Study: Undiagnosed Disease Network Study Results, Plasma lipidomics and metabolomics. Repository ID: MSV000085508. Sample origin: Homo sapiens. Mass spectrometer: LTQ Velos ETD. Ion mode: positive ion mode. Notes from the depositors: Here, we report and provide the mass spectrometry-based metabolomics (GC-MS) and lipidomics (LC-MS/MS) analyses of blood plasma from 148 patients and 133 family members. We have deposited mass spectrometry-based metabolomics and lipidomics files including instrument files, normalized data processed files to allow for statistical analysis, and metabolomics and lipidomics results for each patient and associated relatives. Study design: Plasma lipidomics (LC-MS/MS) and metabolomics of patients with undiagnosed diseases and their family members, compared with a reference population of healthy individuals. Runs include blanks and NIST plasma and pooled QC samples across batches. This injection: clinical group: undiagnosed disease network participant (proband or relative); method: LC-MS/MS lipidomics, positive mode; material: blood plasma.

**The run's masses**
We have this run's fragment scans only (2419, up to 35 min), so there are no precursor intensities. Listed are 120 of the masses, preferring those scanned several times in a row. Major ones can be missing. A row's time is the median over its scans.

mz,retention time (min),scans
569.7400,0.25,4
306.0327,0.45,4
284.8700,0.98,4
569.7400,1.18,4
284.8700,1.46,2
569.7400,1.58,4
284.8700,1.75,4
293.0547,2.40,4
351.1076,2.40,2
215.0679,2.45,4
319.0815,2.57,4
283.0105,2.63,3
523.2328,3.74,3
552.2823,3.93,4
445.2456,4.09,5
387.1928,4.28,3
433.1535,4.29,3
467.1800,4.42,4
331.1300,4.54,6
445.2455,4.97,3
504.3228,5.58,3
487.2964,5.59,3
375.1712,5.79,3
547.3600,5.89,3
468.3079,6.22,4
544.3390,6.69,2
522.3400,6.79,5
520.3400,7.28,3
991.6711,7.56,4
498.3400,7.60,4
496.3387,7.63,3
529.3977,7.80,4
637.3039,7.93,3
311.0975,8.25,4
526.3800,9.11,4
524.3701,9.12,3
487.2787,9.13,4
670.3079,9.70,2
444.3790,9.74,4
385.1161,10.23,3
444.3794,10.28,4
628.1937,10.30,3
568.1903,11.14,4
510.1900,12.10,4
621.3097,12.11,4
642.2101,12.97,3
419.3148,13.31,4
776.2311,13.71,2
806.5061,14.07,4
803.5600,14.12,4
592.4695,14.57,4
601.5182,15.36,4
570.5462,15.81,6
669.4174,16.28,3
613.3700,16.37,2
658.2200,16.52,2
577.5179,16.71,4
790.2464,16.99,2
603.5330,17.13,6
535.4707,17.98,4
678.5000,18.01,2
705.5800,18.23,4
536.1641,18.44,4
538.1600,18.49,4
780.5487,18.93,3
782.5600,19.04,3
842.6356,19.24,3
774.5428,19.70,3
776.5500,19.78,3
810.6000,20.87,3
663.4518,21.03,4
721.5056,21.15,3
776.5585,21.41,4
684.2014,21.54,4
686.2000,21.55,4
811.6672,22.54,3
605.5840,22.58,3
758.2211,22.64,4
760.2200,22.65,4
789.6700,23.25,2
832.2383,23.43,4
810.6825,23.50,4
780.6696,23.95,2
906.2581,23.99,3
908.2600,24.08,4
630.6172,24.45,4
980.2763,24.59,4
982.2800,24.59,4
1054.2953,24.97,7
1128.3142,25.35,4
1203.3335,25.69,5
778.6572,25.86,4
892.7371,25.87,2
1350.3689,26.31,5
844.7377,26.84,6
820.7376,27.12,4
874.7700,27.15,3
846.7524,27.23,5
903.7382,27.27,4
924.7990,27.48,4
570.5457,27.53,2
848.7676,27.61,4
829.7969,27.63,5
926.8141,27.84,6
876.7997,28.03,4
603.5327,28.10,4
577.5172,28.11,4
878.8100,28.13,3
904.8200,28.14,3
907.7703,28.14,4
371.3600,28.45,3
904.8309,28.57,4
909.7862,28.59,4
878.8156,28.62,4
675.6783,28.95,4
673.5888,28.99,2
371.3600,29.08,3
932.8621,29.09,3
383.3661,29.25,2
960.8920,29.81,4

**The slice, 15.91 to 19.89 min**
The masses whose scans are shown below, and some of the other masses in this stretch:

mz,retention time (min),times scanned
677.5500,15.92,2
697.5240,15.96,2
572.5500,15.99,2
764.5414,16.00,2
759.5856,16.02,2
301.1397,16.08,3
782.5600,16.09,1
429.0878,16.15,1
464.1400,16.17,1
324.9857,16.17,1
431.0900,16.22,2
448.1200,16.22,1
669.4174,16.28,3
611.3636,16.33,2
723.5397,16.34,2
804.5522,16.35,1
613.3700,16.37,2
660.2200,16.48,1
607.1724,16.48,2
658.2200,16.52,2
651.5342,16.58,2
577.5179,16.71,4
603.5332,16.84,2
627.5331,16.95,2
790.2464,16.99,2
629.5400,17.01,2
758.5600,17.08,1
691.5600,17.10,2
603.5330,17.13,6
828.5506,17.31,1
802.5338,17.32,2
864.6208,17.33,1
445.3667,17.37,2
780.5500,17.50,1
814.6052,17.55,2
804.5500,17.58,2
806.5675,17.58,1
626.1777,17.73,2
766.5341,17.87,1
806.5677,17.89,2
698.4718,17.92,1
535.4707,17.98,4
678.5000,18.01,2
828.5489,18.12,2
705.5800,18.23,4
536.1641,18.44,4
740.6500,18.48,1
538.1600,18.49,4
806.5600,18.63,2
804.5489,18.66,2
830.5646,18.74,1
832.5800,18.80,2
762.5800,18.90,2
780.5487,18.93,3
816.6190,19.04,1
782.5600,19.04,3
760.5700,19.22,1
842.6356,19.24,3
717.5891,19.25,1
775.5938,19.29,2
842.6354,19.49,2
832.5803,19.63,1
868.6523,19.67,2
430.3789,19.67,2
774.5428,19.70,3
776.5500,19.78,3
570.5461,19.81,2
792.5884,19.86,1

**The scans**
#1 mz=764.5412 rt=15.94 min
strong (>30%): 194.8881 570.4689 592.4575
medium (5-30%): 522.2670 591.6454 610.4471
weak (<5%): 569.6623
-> Tentative composition C40H79NO10P+. This scan alone may not settle the call.

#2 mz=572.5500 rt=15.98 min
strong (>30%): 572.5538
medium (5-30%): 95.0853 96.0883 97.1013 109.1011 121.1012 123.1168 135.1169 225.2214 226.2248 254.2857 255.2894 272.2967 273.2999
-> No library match. Formula: undetermined. Low-mass fragments fit 135.1169 C10H15+, 123.1168 C9H15+, 121.1012 C9H13+, 109.1011 C8H13+, 97.1013 C7H13+, 95.0853 C7H11+.

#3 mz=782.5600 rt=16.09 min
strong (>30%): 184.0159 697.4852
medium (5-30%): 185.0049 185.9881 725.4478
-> Tentative composition C44H79NO8P+. What was isolated is the M+2 isotope of that ion. (p = 0.55)

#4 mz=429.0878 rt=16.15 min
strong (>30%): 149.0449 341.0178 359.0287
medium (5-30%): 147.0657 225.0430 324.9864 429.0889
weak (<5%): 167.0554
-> Reads as siloxane background ion. (p = 0.95)

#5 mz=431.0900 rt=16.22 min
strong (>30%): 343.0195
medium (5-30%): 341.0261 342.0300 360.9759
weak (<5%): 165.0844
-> Reads as inorganic or metal-containing ion. This scan alone may not settle the call. (p = 0.78)

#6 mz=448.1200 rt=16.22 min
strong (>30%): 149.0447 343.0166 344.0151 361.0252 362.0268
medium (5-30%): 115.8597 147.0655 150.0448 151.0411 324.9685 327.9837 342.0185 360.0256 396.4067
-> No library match. Formula: undetermined. Low-mass fragments fit 149.0447 C5H9O5+, 147.0655 C6H11O4+.

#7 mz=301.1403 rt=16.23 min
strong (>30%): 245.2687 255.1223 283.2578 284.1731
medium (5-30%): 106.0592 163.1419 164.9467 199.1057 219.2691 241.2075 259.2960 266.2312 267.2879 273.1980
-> The ion is C16H22NaO4+. Another ion of the same compound would help confirm this.

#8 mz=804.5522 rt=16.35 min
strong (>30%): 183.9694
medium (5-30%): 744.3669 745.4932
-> Tentative composition C46H79NO8P+. This scan alone may not settle the call. Some main peaks are unassigned, so the spectrum may be mixed.

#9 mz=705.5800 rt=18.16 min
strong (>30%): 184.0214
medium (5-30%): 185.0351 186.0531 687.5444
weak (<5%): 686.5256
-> Tentative composition C40H82O7P+. This scan alone may not settle the call. Some main peaks are unassigned, so the spectrum may be mixed.

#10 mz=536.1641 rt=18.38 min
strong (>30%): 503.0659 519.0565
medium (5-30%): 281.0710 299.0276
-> Reads as siloxane background ion. This scan alone may not settle the call. (p = 0.93)

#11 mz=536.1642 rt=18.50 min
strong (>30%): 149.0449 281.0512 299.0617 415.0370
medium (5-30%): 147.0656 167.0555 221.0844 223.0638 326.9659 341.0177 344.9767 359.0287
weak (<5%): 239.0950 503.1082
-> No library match. Formula: undetermined. Low-mass fragments fit 149.0449 C5H9O5+, 147.0656 C6H11O4+.

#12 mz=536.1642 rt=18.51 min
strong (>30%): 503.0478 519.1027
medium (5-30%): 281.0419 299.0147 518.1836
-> Reads as siloxane background ion. This scan alone may not settle the call. (p = 0.93)

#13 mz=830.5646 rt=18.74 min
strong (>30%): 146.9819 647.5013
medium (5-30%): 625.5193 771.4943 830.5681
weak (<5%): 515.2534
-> C46H82NNaO8P+; most likely C46H82NO8P as [M+Na]+. No structure assigned. (p = 0.78). Class: Glycerophospholipids.
Annotated peaks:
- 830.5681 = C46H82NNaO8P+ precursor
- 771.4943 = C43H73NaO8P+ loss of C3H9N
- 625.5193 = C41H69O4+
- 146.9819 = C2H5NaO4P+

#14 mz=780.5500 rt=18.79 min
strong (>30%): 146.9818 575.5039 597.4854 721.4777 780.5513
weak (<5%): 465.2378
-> C42H80NNaO8P+; most likely C42H80NO8P as [M+Na]+. No structure assigned. (p = 0.83).
Annotated peaks:
- 780.5513 = C42H80NNaO8P+ precursor
- 721.4777 = C39H71NaO8P+ loss of C3H9N
- 575.5039 = C37H67O4+
- 146.9818 = C2H5NaO4P+

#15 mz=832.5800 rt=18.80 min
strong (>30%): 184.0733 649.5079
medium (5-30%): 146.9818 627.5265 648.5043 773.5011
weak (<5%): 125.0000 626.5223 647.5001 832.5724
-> Tentative composition C46H84NNaO8P+. (p = 0.61).
Annotated peaks:
- 832.5724 = C46H84NNaO8P+ precursor
- 146.9818 = C2H5NaO4P+

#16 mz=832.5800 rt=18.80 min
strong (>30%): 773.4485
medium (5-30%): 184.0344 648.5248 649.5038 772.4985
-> Tentative composition C48H83NO8P+. This scan alone may not settle the call. Some main peaks are unassigned, so the spectrum may be mixed.

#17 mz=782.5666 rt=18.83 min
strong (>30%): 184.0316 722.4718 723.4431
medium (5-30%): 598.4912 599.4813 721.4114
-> Likely the lipid PC 36:4 (C44H80NO8P, [M+H]+).

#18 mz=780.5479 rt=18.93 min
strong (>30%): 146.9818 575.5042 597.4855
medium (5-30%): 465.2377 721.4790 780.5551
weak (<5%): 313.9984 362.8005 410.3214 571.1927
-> C42H80NNaO8P+; most likely C42H80NO8P as [M+Na]+. No structure assigned. (p = 0.82). Class: Glycerophospholipids.
Annotated peaks:
- 780.5551 = C42H80NNaO8P+ precursor
- 721.4790 = C39H71NaO8P+ loss of C3H9N
- 575.5042 = C37H67O4+
- 465.2377 = C23H39NaO6P+
- 146.9818 = C2H5NaO4P+

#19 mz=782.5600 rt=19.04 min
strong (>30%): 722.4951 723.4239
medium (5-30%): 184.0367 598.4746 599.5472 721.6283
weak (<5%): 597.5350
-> Tentative composition C44H79NO8P+. What was isolated is the M+2 isotope of that ion.

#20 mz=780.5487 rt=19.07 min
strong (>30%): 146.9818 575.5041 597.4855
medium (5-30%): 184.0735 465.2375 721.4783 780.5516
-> C42H80NNaO8P+; most likely C42H80NO8P as [M+Na]+. No structure assigned. (p = 0.83).
Annotated peaks:
- 780.5516 = C42H80NNaO8P+ precursor
- 721.4783 = C39H71NaO8P+ loss of C3H9N
- 575.5041 = C37H67O4+
- 465.2375 = C23H39NaO6P+
- 146.9818 = C2H5NaO4P+

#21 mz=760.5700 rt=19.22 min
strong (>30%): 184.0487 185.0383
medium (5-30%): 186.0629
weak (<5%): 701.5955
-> Tentative composition C45H78NO8+. This scan alone may not settle the call. Some main peaks are unassigned, so the spectrum may be mixed.

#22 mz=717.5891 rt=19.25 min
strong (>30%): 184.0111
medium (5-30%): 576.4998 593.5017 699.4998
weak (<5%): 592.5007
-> Tentative composition C40H82N2O6P+.

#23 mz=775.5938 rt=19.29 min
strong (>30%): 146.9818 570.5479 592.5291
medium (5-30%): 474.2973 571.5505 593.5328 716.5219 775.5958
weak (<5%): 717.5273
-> Tentative composition C42H84N2O8P+. This scan alone may not settle the call. (p = 0.80).
Annotated peaks:
- 775.5958 = C42H84N2O8P+ precursor
- 716.5219 = C39H75NO8P+ loss of C3H9N
- 592.5291 = C37H70NO4+ loss of C5H14NO4P
- 570.5479 = C38H70N2O+•
- 474.2973 = C24H45NO6P+

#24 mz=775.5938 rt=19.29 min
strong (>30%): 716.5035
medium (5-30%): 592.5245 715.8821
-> Tentative composition C42H84N2O8P+. This scan alone may not settle the call.

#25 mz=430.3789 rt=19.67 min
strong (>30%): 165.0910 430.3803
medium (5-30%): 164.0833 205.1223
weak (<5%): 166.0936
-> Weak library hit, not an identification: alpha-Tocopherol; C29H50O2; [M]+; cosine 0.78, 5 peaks. Formula: undetermined. Low-mass fragments fit 165.0910 C10H13O2+.

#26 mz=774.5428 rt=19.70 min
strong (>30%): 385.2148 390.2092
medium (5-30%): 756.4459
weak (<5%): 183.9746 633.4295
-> The ion is C45H77NO7P+. This scan alone may not settle the call.

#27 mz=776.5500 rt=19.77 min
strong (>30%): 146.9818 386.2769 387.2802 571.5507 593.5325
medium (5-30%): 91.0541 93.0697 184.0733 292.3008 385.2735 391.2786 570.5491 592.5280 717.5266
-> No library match. Formula: undetermined. Low-mass fragments fit 93.0697 C7H9+, 91.0541 C7H7+.

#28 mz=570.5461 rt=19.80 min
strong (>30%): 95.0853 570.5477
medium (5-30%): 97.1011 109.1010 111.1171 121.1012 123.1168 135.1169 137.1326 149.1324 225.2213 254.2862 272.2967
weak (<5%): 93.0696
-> Tentative composition C35H72NO4+. This scan alone may not settle the call. (p = 0.58).
Annotated peaks:
- 570.5477 = C35H72NO4+ precursor
- 225.2213 = C15H29O+
- 149.1324 = C11H17+
- 137.1326 = C10H17+
- 135.1169 = C10H15+
- 123.1168 = C9H15+
- 121.1012 = C9H13+
- 111.1171 = C8H15+
- 109.1010 = C8H13+
- 97.1011 = C7H13+
- 95.0853 = C7H11+
- 93.0696 = C7H9+

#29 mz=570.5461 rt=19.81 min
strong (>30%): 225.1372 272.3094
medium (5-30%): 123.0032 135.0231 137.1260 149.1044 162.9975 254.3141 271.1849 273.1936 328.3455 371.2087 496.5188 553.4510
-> Tentative composition C35H72NO4+. This scan alone may not settle the call.

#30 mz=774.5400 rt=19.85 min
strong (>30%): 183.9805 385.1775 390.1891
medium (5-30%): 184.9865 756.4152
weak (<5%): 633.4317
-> Tentative composition C45H77NO7P+. This scan alone may not settle the call.

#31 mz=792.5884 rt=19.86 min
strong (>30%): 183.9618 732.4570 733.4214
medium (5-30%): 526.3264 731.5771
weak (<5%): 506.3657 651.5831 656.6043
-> Tentative composition C46H83NO7P+. Some main peaks are unassigned, so the spectrum may be mixed.

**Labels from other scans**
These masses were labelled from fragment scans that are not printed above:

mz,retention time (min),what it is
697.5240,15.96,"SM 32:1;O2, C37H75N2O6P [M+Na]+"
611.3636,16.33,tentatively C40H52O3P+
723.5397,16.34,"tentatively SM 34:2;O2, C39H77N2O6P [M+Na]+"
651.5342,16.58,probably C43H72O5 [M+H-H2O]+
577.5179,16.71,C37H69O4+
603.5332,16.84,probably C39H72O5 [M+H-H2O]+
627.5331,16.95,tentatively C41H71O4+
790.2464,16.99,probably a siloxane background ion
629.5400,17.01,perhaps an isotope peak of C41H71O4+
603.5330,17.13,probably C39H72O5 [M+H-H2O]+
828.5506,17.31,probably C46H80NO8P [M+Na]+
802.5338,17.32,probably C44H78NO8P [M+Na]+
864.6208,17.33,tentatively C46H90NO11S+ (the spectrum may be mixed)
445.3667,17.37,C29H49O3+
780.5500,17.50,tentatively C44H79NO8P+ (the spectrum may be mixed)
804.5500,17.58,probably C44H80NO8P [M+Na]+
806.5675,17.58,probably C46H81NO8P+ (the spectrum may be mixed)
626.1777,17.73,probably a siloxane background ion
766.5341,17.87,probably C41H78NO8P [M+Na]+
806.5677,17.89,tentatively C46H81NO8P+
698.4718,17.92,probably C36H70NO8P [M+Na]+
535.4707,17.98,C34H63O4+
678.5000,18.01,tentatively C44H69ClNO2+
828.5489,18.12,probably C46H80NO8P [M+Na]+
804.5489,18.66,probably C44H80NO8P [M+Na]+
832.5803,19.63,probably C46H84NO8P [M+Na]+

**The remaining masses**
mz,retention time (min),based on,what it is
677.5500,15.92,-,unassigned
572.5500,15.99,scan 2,unassigned
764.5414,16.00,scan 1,tentatively C40H79NO10P+
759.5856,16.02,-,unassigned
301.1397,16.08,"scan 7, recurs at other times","probably C16H22NaO4+ (perhaps background, or a peak's tail)"
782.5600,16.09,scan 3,perhaps an isotope peak of C44H79NO8P+
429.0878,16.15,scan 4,probably a siloxane background ion
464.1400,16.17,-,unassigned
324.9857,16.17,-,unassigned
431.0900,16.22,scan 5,probably an inorganic or metal-containing ion
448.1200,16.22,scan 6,unassigned
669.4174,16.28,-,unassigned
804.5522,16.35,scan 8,tentatively C46H79NO8P+ (the spectrum may be mixed)
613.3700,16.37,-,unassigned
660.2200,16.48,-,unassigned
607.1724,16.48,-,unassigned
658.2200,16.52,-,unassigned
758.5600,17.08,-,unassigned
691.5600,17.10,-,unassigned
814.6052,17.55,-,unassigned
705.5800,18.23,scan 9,tentatively C40H82O7P+ (the spectrum may be mixed)
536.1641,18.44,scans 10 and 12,probably a siloxane background ion
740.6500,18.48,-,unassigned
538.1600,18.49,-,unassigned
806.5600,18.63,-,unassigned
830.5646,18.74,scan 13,probably C46H82NO8P [M+Na]+
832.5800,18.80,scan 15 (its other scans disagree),tentatively C46H84NNaO8P+
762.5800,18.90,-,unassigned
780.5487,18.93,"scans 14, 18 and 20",probably C42H80NO8P [M+Na]+
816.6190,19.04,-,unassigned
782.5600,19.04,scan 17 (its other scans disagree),"likely PC 36:4, C44H80NO8P [M+H]+"
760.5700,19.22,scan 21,tentatively C45H78NO8+ (the spectrum may be mixed)
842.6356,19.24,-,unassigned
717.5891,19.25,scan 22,tentatively C40H82N2O6P+
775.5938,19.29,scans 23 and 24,tentatively C42H84N2O8P+
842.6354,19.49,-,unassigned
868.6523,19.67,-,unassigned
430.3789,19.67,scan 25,unassigned
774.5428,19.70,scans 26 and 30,probably C45H77NO7P+
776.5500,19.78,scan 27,unassigned
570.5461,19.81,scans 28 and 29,tentatively C35H72NO4+
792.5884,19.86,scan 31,tentatively C46H83NO7P+ (the spectrum may be mixed)